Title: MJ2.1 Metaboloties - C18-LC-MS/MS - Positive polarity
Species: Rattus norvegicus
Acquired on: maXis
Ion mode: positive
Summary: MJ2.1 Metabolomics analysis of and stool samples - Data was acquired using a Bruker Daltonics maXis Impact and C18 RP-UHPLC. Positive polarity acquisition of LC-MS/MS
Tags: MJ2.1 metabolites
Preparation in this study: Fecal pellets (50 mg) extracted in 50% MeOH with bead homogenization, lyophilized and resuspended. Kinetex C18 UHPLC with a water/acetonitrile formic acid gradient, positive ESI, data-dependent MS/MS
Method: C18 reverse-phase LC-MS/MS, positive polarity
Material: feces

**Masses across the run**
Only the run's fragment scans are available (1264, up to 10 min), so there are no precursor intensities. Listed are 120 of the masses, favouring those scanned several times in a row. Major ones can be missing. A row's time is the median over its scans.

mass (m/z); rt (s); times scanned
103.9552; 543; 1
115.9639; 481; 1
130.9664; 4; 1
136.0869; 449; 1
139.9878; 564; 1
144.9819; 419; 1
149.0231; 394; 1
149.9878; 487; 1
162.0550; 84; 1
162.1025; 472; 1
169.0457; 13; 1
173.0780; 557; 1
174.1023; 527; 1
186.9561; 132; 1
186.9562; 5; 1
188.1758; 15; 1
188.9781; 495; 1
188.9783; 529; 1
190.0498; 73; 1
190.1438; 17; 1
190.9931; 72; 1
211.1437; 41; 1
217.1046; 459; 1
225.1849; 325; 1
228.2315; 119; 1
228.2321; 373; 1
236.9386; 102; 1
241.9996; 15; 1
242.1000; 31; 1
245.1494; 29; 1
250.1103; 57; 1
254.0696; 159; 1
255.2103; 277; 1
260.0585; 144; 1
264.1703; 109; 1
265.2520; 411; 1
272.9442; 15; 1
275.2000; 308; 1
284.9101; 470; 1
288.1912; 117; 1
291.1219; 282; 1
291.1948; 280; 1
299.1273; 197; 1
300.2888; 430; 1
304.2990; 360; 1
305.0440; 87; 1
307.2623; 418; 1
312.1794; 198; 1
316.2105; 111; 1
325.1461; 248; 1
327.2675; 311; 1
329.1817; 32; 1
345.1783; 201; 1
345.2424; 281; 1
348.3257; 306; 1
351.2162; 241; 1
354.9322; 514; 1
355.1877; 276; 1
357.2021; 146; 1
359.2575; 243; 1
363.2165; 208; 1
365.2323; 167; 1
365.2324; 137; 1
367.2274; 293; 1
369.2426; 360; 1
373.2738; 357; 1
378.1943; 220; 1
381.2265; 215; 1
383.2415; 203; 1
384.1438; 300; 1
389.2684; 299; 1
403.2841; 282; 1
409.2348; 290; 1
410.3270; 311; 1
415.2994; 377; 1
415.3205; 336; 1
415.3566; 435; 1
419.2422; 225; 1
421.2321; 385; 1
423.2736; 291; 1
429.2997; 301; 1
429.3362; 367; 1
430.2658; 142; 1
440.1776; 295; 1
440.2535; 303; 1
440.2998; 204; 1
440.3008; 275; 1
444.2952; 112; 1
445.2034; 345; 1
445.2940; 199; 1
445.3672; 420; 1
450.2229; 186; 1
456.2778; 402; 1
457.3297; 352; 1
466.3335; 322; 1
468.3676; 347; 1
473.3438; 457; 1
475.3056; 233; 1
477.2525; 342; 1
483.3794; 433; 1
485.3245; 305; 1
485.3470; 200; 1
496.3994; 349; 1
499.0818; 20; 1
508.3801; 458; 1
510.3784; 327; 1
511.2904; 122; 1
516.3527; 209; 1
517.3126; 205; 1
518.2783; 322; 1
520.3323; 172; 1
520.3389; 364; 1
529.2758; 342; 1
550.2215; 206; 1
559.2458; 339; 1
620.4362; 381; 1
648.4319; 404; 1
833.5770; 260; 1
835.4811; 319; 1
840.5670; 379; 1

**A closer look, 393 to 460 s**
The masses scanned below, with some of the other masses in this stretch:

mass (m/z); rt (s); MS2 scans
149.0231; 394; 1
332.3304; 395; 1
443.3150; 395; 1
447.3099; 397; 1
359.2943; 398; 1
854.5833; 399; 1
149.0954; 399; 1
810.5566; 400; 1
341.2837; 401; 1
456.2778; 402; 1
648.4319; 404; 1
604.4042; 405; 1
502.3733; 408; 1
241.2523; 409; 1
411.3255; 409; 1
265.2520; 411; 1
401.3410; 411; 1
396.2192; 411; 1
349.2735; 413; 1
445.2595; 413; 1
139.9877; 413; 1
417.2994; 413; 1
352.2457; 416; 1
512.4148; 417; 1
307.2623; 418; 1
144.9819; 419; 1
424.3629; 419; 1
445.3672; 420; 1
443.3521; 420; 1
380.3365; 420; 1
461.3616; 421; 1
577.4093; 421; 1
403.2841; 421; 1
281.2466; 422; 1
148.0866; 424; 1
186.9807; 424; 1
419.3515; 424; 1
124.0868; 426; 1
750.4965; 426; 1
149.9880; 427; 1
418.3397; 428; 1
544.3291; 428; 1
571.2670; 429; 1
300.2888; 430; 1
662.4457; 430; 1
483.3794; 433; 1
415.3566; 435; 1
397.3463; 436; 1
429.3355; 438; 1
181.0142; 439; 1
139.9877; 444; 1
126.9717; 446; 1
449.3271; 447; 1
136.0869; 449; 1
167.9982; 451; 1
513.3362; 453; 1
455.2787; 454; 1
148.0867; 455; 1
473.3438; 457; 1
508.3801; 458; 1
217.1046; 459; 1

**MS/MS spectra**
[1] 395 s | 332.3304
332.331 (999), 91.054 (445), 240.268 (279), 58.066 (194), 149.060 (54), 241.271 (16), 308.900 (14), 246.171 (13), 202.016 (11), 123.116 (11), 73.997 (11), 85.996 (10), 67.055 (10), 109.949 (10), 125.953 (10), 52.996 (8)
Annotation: Benzyl-dimethyl-tetradecylammonium, CCCCCCCCCCCCCC[N+](C)(C)Cc1ccccc1 or a close isomer (C23H42N, [M]+). Estimated probability 0.95. Likely class: Benzene and substituted derivatives.
Assigned peaks: m/z 58.066 C3H8N+ | m/z 91.054 C7H7+ | m/z 240.268 C16H34N+ (C7H8 lost) | m/z 332.331 precursor

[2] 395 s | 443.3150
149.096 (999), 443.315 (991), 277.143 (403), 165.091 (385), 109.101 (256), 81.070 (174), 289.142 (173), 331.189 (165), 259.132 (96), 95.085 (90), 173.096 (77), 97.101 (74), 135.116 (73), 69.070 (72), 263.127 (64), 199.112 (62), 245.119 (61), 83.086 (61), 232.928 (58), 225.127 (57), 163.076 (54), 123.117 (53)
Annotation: The ion is C28H43O4+. Estimated probability 0.95.
Assigned peaks: m/z 69.070 C5H9+ | m/z 81.070 C6H9+ | m/z 83.086 C6H11+ | m/z 95.085 C7H11+ | m/z 97.101 C7H13+ | m/z 109.101 C8H13+ | m/z 123.117 C9H15+ | m/z 135.116 C10H15+ | m/z 149.096 C10H13O+ | m/z 163.076 C10H11O2+ | m/z 165.091 C10H13O2+ | m/z 173.096 C12H13O+ | m/z 199.112 C14H15O+ | m/z 225.127 C16H17O+ | m/z 259.132 C16H19O3+ | m/z 263.127 C15H19O4+ | m/z 277.143 C16H21O4+ | m/z 289.142 C17H21O4+ | m/z 331.189 C20H27O4+ | m/z 443.315 precursor

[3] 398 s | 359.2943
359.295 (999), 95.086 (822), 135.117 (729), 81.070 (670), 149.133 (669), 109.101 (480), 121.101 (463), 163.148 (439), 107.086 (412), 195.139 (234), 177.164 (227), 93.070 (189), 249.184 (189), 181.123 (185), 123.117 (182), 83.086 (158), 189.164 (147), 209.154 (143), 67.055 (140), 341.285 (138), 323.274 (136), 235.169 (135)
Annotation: The ion is C24H39O2+. Estimated probability 1.00. Likely class: Steroids and steroid derivatives.
Assigned peaks: m/z 67.055 C5H7+ | m/z 81.070 C6H9+ | m/z 83.086 C6H11+ | m/z 93.070 C7H9+ | m/z 95.086 C7H11+ | m/z 107.086 C8H11+ | m/z 109.101 C8H13+ | m/z 121.101 C9H13+ | m/z 123.117 C9H15+ | m/z 135.117 C10H15+ | m/z 149.133 C11H17+ | m/z 163.148 C12H19+ | m/z 177.164 C13H21+ | m/z 181.123 C11H17O2+ | m/z 189.164 C14H21+ | m/z 195.139 C12H19O2+ | m/z 209.154 C13H21O2+ | m/z 235.169 C15H23O2+ | m/z 249.184 C16H25O2+ | m/z 323.274 C24H35+ (2 H2O lost) | m/z 341.285 C24H37O+ (H2O lost) | m/z 359.295 precursor

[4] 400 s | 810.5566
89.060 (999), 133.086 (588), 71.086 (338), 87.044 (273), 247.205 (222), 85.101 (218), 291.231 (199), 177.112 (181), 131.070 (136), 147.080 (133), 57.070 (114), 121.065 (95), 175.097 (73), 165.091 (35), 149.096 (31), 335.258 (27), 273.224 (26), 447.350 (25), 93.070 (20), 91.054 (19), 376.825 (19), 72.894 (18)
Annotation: C41H80NO14+; most likely C41H76O14 as [M+NH4]+. No structure assigned. Estimated probability 0.93. Likely class: Phenol ethers.
Assigned peaks: m/z 57.070 C4H9+ | m/z 71.086 C5H11+ | m/z 85.101 C6H13+ | m/z 87.044 C4H7O2+ | m/z 89.060 C4H9O2+ | m/z 121.065 C8H9O+ | m/z 131.070 C6H11O3+ | m/z 133.086 C6H13O3+ | m/z 147.080 C10H11O+ | m/z 175.097 C8H15O4+ | m/z 177.112 C8H17O4+ | m/z 247.205 C17H27O+ | m/z 291.231 C19H31O2+
Possible structures for C41H76O14 [M+NH4]+ (probability): CCCCCCCCCc1ccc(OCCOCCOCCOCCOCCOCCOCCOCCOCCOCCOCCOCCOCCO)cc1 (46%) | CCCCCCC(C)(C)c1ccc(OCCOCCOCCOCCOCCOCCOCCOCCOCCOCCOCCOCCOCCO)cc1 (7%) | CCC(C)CCC(CC)c1ccc(OCCOCCOCCOCCOCCOCCOCCOCCOCCOCCOCCOCCOCCO)cc1 (5%) | CCCCCC(C)(CC)c1ccc(OCCOCCOCCOCCOCCOCCOCCOCCOCCOCCOCCOCCOCCO)cc1 (4%) | not listed (38%)

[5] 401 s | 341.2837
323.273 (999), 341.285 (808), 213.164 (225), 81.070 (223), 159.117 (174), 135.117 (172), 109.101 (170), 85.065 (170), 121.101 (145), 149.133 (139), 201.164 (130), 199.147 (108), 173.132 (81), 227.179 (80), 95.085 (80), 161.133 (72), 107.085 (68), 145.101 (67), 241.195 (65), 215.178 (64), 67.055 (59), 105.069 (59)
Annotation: The ion is C24H37O+. Estimated probability 1.00. Likely class: Steroids and steroid derivatives.
Assigned peaks: m/z 67.055 C5H7+ | m/z 81.070 C6H9+ | m/z 85.065 C5H9O+ | m/z 95.085 C7H11+ | m/z 105.069 C8H9+ | m/z 107.085 C8H11+ | m/z 109.101 C8H13+ | m/z 121.101 C9H13+ | m/z 135.117 C10H15+ | m/z 145.101 C11H13+ | m/z 149.133 C11H17+ | m/z 159.117 C12H15+ | m/z 161.133 C12H17+ | m/z 173.132 C13H17+ | m/z 201.164 C15H21+ | m/z 213.164 C16H21+ | m/z 215.178 C16H23+ | m/z 227.179 C17H23+ | m/z 241.195 C18H25+ | m/z 323.273 C24H35+ (H2O lost) | m/z 341.285 precursor

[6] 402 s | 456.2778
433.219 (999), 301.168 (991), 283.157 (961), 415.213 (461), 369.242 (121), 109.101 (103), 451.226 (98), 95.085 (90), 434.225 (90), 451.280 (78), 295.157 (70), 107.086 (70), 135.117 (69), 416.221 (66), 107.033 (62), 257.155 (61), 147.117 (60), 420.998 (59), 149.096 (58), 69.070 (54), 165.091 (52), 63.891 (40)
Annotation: Tentative composition C22H43NNaO5S+. Another ion of the same compound would help confirm this. Estimated probability 0.52.
Assigned peaks: m/z 69.070 C5H9+ | m/z 95.085 C7H11+ | m/z 107.086 C8H11+ | m/z 109.101 C8H13+ | m/z 135.117 C10H15+ | m/z 147.117 C11H15+ | m/z 149.096 C10H13O+ | m/z 165.091 C10H13O2+ | m/z 257.155 C12H26NaO2S+ | m/z 283.157 C12H27O5S+ | m/z 295.157 C13H27O5S+ | m/z 369.242 C19H38NaO3S+ (C3H5NO2 lost)

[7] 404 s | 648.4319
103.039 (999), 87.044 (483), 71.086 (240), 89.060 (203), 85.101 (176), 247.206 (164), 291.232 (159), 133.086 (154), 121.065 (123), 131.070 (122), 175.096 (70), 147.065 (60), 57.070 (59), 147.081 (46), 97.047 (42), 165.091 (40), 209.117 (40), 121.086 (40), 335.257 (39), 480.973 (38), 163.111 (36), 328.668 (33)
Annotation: C33H62NO11+; most likely C33H58O11 as [M+NH4]+. No structure assigned. Estimated probability 0.98. Likely class: Phenol ethers.
Assigned peaks: m/z 57.070 C4H9+ | m/z 71.086 C5H11+ | m/z 85.101 C6H13+ | m/z 87.044 C4H7O2+ | m/z 89.060 C4H9O2+ | m/z 103.039 C4H7O3+ | m/z 121.065 C8H9O+ | m/z 131.070 C6H11O3+ | m/z 133.086 C6H13O3+ | m/z 147.065 C6H11O4+ | m/z 147.081 C10H11O+ | m/z 175.096 C8H15O4+ | m/z 247.206 C17H27O+ | m/z 291.232 C19H31O2+
Possible structures for C33H58O11 [M+NH4]+ (probability): CCCCCCCCCc1ccc(OCCOCCOCCOCCOCCOCCOCCOCCOCC(=O)O)cc1 (in silico) (11%) | CCC(C)CCC(CC)c1ccc(OCCOCCOCCOCCOCCOCCOCCOCCOCC(=O)O)cc1 (5%) | not listed (84%)

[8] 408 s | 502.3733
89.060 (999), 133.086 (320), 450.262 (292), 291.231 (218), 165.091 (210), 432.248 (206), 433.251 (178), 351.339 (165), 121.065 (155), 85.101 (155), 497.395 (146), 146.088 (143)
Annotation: Tentatively CCCCCCCCCc1ccc(OCCOCCOCCOCCOCCOCCO)cc1 (C27H48O7, [M+NH4]+). Estimated probability 0.59.
Assigned peaks: m/z 85.101 C6H13+ | m/z 121.065 C8H9O+ | m/z 165.091 C10H13O2+
Possible structures for C27H48O7 [M+NH4]+ (probability): CCCCCCCCCc1ccc(OCCOCCOCCOCCOCCOCCO)cc1 (59%) | not listed (41%)

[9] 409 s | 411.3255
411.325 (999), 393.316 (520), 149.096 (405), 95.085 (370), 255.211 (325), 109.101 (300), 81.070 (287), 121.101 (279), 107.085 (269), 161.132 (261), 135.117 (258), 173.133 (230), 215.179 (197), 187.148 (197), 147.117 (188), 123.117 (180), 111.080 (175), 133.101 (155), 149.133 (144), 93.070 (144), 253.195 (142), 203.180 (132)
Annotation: The ion is C28H43O2+. Estimated probability 0.99. Likely class: Steroids and steroid derivatives.
Assigned peaks: m/z 81.070 C6H9+ | m/z 93.070 C7H9+ | m/z 95.085 C7H11+ | m/z 107.085 C8H11+ | m/z 109.101 C8H13+ | m/z 111.080 C7H11O+ | m/z 121.101 C9H13+ | m/z 123.117 C9H15+ | m/z 133.101 C10H13+ | m/z 135.117 C10H15+ | m/z 147.117 C11H15+ | m/z 149.096 C10H13O+ | m/z 149.133 C11H17+ | m/z 161.132 C12H17+ | m/z 173.133 C13H17+ | m/z 187.148 C14H19+ | m/z 203.180 C15H23+ | m/z 215.179 C16H23+ | m/z 253.195 C19H25+ | m/z 255.211 C19H27+ | m/z 393.316 C28H41O+ (H2O lost) | m/z 411.325 precursor

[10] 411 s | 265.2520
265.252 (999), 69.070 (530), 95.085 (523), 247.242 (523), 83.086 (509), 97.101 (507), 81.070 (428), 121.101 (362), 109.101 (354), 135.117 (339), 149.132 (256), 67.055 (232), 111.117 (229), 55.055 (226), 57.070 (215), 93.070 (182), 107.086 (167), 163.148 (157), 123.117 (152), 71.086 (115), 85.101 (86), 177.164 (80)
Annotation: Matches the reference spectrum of FA 18:1: C18H34O2, ion [M+H-H2O]+. (fatty acid).
Assigned peaks: m/z 55.055 C4H7+ | m/z 57.070 C4H9+ | m/z 67.055 C5H7+ | m/z 69.070 C5H9+ | m/z 71.086 C5H11+ | m/z 81.070 C6H9+ | m/z 83.086 C6H11+ | m/z 85.101 C6H13+ | m/z 93.070 C7H9+ | m/z 95.085 C7H11+ | m/z 97.101 C7H13+ | m/z 107.086 C8H11+ | m/z 109.101 C8H13+ | m/z 111.117 C8H15+ | m/z 121.101 C9H13+ | m/z 123.117 C9H15+ | m/z 135.117 C10H15+ | m/z 149.132 C11H17+ | m/z 163.148 C12H19+ | m/z 177.164 C13H21+ (C5H12O lost) | m/z 247.242 C18H31+ (H2O lost) | m/z 265.252 precursor

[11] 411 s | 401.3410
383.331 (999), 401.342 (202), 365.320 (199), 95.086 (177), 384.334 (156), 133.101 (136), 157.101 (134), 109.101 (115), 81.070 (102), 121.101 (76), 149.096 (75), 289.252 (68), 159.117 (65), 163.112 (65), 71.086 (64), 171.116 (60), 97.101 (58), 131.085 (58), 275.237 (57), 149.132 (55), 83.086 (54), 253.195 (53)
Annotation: The ion is C27H45O2+. Estimated probability 1.00. Likely class: Steroids and steroid derivatives.
Assigned peaks: m/z 71.086 C5H11+ | m/z 81.070 C6H9+ | m/z 83.086 C6H11+ | m/z 95.086 C7H11+ | m/z 97.101 C7H13+ | m/z 109.101 C8H13+ | m/z 121.101 C9H13+ | m/z 131.085 C10H11+ | m/z 133.101 C10H13+ | m/z 149.096 C10H13O+ | m/z 149.132 C11H17+ | m/z 157.101 C12H13+ | m/z 159.117 C12H15+ | m/z 163.112 C11H15O+ | m/z 171.116 C13H15+ | m/z 275.237 C19H31O+ | m/z 289.252 C20H33O+ | m/z 365.320 C27H41+ (2 H2O lost) | m/z 383.331 C27H43O+ (H2O lost) | m/z 401.342 precursor

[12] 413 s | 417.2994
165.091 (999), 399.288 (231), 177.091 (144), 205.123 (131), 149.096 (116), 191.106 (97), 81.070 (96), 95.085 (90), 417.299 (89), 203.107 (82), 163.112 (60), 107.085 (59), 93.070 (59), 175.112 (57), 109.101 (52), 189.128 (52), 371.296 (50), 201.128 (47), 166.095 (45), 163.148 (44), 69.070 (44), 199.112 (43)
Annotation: The ion is C26H41O4+. Estimated probability 1.00. Likely class: Prenol lipids.
Assigned peaks: m/z 69.070 C5H9+ | m/z 81.070 C6H9+ | m/z 93.070 C7H9+ | m/z 95.085 C7H11+ | m/z 107.085 C8H11+ | m/z 109.101 C8H13+ | m/z 149.096 C10H13O+ | m/z 163.112 C11H15O+ | m/z 163.148 C12H19+ | m/z 165.091 C10H13O2+ | m/z 175.112 C12H15O+ | m/z 177.091 C11H13O2+ | m/z 189.128 C13H17O+ | m/z 191.106 C12H15O2+ | m/z 199.112 C14H15O+ | m/z 201.128 C14H17O+ | m/z 203.107 C13H15O2+ | m/z 205.123 C13H17O2+ | m/z 371.296 C25H39O2+ (CH2O2 lost) | m/z 399.288 C26H39O3+ (H2O lost) | m/z 417.299 precursor

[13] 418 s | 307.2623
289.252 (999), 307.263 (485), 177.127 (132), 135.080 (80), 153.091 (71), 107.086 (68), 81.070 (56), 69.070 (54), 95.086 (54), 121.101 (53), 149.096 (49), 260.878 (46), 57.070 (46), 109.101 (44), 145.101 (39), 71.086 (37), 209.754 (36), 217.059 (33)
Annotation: C20H35O2+; most likely C20H34O2 as [M+H]+. No structure assigned. Estimated probability 0.85.
Assigned peaks: m/z 57.070 C4H9+ | m/z 69.070 C5H9+ | m/z 81.070 C6H9+ | m/z 95.086 C7H11+ | m/z 107.086 C8H11+ | m/z 109.101 C8H13+ | m/z 121.101 C9H13+ | m/z 135.080 C9H11O+ | m/z 149.096 C10H13O+ | m/z 153.091 C9H13O2+ | m/z 177.127 C12H17O+ | m/z 289.252 C20H33O+ (H2O lost) | m/z 307.263 precursor

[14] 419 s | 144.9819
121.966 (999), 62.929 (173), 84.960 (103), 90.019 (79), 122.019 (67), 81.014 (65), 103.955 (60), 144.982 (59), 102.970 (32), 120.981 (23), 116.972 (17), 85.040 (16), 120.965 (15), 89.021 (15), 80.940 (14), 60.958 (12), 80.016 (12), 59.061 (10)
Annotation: Reads as inorganic or metal-containing ion. Estimated probability 0.80.

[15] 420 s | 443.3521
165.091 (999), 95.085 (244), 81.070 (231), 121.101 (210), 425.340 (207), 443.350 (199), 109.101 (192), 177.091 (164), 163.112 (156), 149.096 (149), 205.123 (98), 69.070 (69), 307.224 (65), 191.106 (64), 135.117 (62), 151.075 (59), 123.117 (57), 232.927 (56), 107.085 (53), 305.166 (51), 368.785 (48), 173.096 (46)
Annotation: The ion is C29H47O3+. Estimated probability 1.00. Likely class: Prenol lipids.
Assigned peaks: m/z 69.070 C5H9+ | m/z 81.070 C6H9+ | m/z 95.085 C7H11+ | m/z 107.085 C8H11+ | m/z 109.101 C8H13+ | m/z 121.101 C9H13+ | m/z 123.117 C9H15+ | m/z 135.117 C10H15+ | m/z 149.096 C10H13O+ | m/z 151.075 C9H11O2+ | m/z 163.112 C11H15O+ | m/z 165.091 C10H13O2+ | m/z 173.096 C12H13O+ | m/z 177.091 C11H13O2+ | m/z 191.106 C12H15O2+ | m/z 205.123 C13H17O2+ | m/z 425.340 C29H45O2+ (H2O lost) | m/z 443.350 precursor

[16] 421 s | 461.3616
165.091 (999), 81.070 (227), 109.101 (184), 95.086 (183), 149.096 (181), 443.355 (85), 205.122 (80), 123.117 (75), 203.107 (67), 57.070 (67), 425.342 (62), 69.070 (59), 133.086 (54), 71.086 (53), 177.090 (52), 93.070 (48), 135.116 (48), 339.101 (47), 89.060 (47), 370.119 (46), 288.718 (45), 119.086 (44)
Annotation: [M+H]+ of C29H48O4; a weak lead is 13'-carboxy-alpha-tocopherol, Cc1c(C)c2c(c(C)c1O)CCC(C)(CCCC(C)CCCC(C)CCCC(C)C(=O)O)O2 or something close to it. Estimated probability 0.53. Likely class: Prenol lipids.
Assigned peaks: m/z 57.070 C4H9+ | m/z 69.070 C5H9+ | m/z 71.086 C5H11+ | m/z 81.070 C6H9+ | m/z 93.070 C7H9+ | m/z 95.086 C7H11+ | m/z 109.101 C8H13+ | m/z 119.086 C9H11+ | m/z 123.117 C9H15+ | m/z 135.116 C10H15+ | m/z 149.096 C10H13O+ | m/z 165.091 C10H13O2+ | m/z 177.090 C11H13O2+ | m/z 203.107 C13H15O2+ | m/z 205.122 C13H17O2+ | m/z 425.342 C29H45O2+ (2 H2O lost)

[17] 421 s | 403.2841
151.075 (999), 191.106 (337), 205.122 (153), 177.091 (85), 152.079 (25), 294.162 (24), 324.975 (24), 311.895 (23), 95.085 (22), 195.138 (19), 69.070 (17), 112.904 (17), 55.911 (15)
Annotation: The ion is C25H39O4+. Estimated probability 1.00.
Assigned peaks: m/z 151.075 C9H11O2+ | m/z 177.091 C11H13O2+ | m/z 191.106 C12H15O2+ | m/z 205.122 C13H17O2+

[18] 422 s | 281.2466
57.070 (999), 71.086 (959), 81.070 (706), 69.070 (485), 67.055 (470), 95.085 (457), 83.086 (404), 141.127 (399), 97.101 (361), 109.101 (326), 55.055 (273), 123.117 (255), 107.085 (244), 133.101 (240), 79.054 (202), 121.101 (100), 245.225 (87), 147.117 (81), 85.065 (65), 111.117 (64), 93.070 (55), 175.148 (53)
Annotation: The ion is C18H33O2+. Estimated probability 1.00. Likely class: Fatty Acyls.
Assigned peaks: m/z 55.055 C4H7+ | m/z 57.070 C4H9+ | m/z 67.055 C5H7+ | m/z 69.070 C5H9+ | m/z 71.086 C5H11+ | m/z 79.054 C6H7+ | m/z 81.070 C6H9+ | m/z 83.086 C6H11+ | m/z 85.065 C5H9O+ | m/z 93.070 C7H9+ | m/z 95.085 C7H11+ | m/z 97.101 C7H13+ | m/z 107.085 C8H11+ | m/z 109.101 C8H13+ | m/z 111.117 C8H15+ | m/z 121.101 C9H13+ | m/z 123.117 C9H15+ | m/z 133.101 C10H13+ | m/z 141.127 C9H17O+ | m/z 147.117 C11H15+ | m/z 245.225 C18H29+ (2 H2O lost)

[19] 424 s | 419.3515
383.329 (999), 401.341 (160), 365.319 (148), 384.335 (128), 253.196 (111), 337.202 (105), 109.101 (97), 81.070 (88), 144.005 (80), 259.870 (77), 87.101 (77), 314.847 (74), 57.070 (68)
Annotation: C27H47O3+; most likely C27H46O3 as [M+H]+. No structure assigned.

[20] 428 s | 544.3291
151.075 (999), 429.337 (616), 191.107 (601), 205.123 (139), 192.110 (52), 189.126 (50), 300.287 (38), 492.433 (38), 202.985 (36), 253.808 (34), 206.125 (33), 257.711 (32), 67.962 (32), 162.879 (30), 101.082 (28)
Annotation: C28H50NO7S+; most likely C28H46O7S as [M+NH4]+. No structure assigned. Estimated probability 0.96. Likely class: Prenol lipids.
Assigned peaks: m/z 151.075 C9H11O2+ | m/z 189.126 C13H17O+ | m/z 191.107 C12H15O2+ | m/z 205.123 C13H17O2+
Possible structures for C28H46O7S [M+NH4]+ (probability): Cc1c(OS(=O)(=O)O)cc2c(c1C)OC(C)(CCCC(C)CCCC(C)CCCC(C)C(=O)O)CC2 (in silico) (20%) | Cc1c(OS(=O)(=O)O)cc2c(c1C)OC(C)(CCCCC(C)CCC(C)CCCC(C)C(=O)O)CC2 (3%) | not listed (77%)

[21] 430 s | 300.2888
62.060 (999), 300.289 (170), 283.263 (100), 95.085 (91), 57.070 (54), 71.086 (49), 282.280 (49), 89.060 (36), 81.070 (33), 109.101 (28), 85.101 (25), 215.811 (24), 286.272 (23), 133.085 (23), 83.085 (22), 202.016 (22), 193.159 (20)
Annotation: [M+H]+, C18H37NO2, CCCCCCCCCCCCCCCC(=O)NCCO, Palmitoylethanolamide [level 2] Lipid shorthand: NAE 16:0. Branching and double-bond position are not determined by this spectrum. (Organic acids and derivatives > Carboximidic acids and derivatives).
Assigned peaks: m/z 57.070 C4H9+ | m/z 62.060 C2H8NO+ | m/z 71.086 C5H11+ | m/z 81.070 C6H9+ | m/z 83.085 C6H11+ | m/z 85.101 C6H13+ | m/z 95.085 C7H11+ | m/z 109.101 C8H13+ | m/z 282.280 C18H36NO+ (H2O lost) | m/z 283.263 C18H35O2+ (NH3 lost) | m/z 300.289 precursor

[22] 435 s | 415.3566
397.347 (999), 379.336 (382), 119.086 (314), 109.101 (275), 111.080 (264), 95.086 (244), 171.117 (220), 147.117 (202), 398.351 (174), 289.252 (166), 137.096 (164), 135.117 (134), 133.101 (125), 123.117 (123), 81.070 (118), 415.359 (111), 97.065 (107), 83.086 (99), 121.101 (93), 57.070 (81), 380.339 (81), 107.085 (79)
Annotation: C28H47O2+; most likely C28H46O2 as [M+H]+. No structure assigned. Estimated probability 0.88. Likely class: Steroids and steroid derivatives.
Assigned peaks: m/z 57.070 C4H9+ | m/z 81.070 C6H9+ | m/z 83.086 C6H11+ | m/z 95.086 C7H11+ | m/z 97.065 C6H9O+ | m/z 107.085 C8H11+ | m/z 109.101 C8H13+ | m/z 111.080 C7H11O+ | m/z 119.086 C9H11+ | m/z 121.101 C9H13+ | m/z 123.117 C9H15+ | m/z 133.101 C10H13+ | m/z 135.117 C10H15+ | m/z 137.096 C9H13O+ | m/z 147.117 C11H15+ | m/z 171.117 C13H15+ | m/z 289.252 C20H33O+ | m/z 379.336 C28H43+ (2 H2O lost) | m/z 397.347 C28H45O+ (H2O lost) | m/z 415.359 precursor

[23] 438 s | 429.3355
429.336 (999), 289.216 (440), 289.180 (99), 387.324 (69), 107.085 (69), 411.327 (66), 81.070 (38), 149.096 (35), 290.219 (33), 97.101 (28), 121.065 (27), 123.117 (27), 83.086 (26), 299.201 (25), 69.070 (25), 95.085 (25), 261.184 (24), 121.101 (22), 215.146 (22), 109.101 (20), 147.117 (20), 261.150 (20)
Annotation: The ion is C28H45O3+. Estimated probability 1.00.
Assigned peaks: m/z 69.070 C5H9+ | m/z 81.070 C6H9+ | m/z 83.086 C6H11+ | m/z 95.085 C7H11+ | m/z 97.101 C7H13+ | m/z 107.085 C8H11+ | m/z 109.101 C8H13+ | m/z 121.065 C8H9O+ | m/z 121.101 C9H13+ | m/z 123.117 C9H15+ | m/z 147.117 C11H15+ | m/z 149.096 C10H13O+ | m/z 261.150 C16H21O3+ | m/z 289.180 C18H25O3+ | m/z 289.216 C19H29O2+ | m/z 299.201 C20H27O2+ | m/z 387.324 C26H43O2+ (C2H2O lost) | m/z 411.327 C28H43O2+ (H2O lost) | m/z 429.336 precursor

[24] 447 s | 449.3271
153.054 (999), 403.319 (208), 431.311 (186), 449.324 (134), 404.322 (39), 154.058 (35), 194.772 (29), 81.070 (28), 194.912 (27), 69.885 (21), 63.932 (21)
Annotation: The ion is C27H45O5+. Estimated probability 0.99.
Assigned peaks: m/z 153.054 C8H9O3+ | m/z 403.319 C26H43O3+ (CH2O2 lost) | m/z 449.324 precursor

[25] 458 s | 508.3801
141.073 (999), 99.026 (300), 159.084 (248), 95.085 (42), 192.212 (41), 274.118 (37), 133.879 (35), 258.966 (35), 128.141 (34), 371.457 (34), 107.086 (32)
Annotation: Formula candidates: C30H54NO3S+ 0.10.

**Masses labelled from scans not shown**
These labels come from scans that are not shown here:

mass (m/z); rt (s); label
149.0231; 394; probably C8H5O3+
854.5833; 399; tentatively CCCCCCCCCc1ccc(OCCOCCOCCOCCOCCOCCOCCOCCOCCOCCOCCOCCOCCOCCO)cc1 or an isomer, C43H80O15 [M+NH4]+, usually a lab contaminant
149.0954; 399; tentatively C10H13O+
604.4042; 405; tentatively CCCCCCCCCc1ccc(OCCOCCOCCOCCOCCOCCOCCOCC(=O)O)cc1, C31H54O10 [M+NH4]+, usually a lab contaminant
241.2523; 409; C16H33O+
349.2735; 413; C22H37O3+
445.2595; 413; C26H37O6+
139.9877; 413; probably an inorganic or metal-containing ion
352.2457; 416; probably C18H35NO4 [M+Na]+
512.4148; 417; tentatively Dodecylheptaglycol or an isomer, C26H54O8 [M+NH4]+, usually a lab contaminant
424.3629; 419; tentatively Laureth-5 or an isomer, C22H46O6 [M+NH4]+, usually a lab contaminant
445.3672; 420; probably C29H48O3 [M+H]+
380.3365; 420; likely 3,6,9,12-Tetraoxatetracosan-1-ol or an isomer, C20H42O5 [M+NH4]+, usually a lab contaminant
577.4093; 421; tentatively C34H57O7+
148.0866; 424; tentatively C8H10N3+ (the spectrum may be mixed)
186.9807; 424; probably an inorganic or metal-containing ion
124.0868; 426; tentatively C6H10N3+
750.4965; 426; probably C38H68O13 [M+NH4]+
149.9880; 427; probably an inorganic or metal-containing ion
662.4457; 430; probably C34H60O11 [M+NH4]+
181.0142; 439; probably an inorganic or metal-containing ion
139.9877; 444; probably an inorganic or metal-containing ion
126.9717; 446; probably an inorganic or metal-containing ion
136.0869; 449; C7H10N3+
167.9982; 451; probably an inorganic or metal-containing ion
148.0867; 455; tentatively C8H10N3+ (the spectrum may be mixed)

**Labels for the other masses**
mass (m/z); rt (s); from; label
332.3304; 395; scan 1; Benzyl-dimethyl-tetradecylammonium or an isomer, C23H42N [M]+, usually a lab contaminant
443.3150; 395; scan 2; C28H43O4+
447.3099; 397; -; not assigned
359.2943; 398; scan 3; C24H39O2+
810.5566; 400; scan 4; probably C41H76O14 [M+NH4]+
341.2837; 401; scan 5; C24H37O+
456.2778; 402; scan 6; tentatively C22H43NNaO5S+
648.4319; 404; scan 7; probably C33H58O11 [M+NH4]+
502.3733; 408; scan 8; tentatively CCCCCCCCCc1ccc(OCCOCCOCCOCCOCCOCCO)cc1, C27H48O7 [M+NH4]+, usually a lab contaminant
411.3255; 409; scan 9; C28H43O2+
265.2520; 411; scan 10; putatively FA 18:1, C18H34O2 [M+H-H2O]+
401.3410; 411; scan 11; C27H45O2+
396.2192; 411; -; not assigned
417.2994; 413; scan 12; C26H41O4+
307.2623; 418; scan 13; probably C20H34O2 [M+H]+
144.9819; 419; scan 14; probably an inorganic or metal-containing ion
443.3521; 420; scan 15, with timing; probably [M+H-H2O]+ of the molecule that gives 461.3616 (tentatively 13'-carboxy-alpha-tocopherol or an isomer)
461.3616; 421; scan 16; tentatively 13'-carboxy-alpha-tocopherol or an isomer, C29H48O4 [M+H]+
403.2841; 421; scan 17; C25H39O4+
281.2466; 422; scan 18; C18H33O2+
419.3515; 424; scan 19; probably C27H46O3 [M+H]+
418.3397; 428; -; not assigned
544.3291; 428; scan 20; probably C28H46O7S [M+NH4]+
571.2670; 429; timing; probably [M+2Na-H]+ of the molecule that gives 544.3291 (C28H46O7S)
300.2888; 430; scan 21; putatively Palmitoylethanolamide or an isomer, C18H37NO2 [M+H]+
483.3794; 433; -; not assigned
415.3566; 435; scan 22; probably C28H46O2 [M+H]+
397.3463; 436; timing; probably [M+H-H2O]+ of the molecule that gives 415.3566 (C28H46O2)
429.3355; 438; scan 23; C28H45O3+
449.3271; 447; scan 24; C27H45O5+
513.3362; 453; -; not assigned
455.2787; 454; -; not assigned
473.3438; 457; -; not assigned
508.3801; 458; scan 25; not assigned
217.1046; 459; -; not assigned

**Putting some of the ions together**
- At 421 s, 2 masses probably come from one molecule, tentatively 13'-carboxy-alpha-tocopherol or an isomer (C29H48O4): 461.3616 [M+H]+ and 443.3521 [M+H-H2O]+.
- At 428 s, 2 masses probably come from one molecule, C28H46O7S: 544.3291 [M+NH4]+ and 571.2670 [M+2Na-H]+.
- At 435 s, 2 masses probably come from one molecule, C28H46O2: 415.3566 [M+H]+ and 397.3463 [M+H-H2O]+.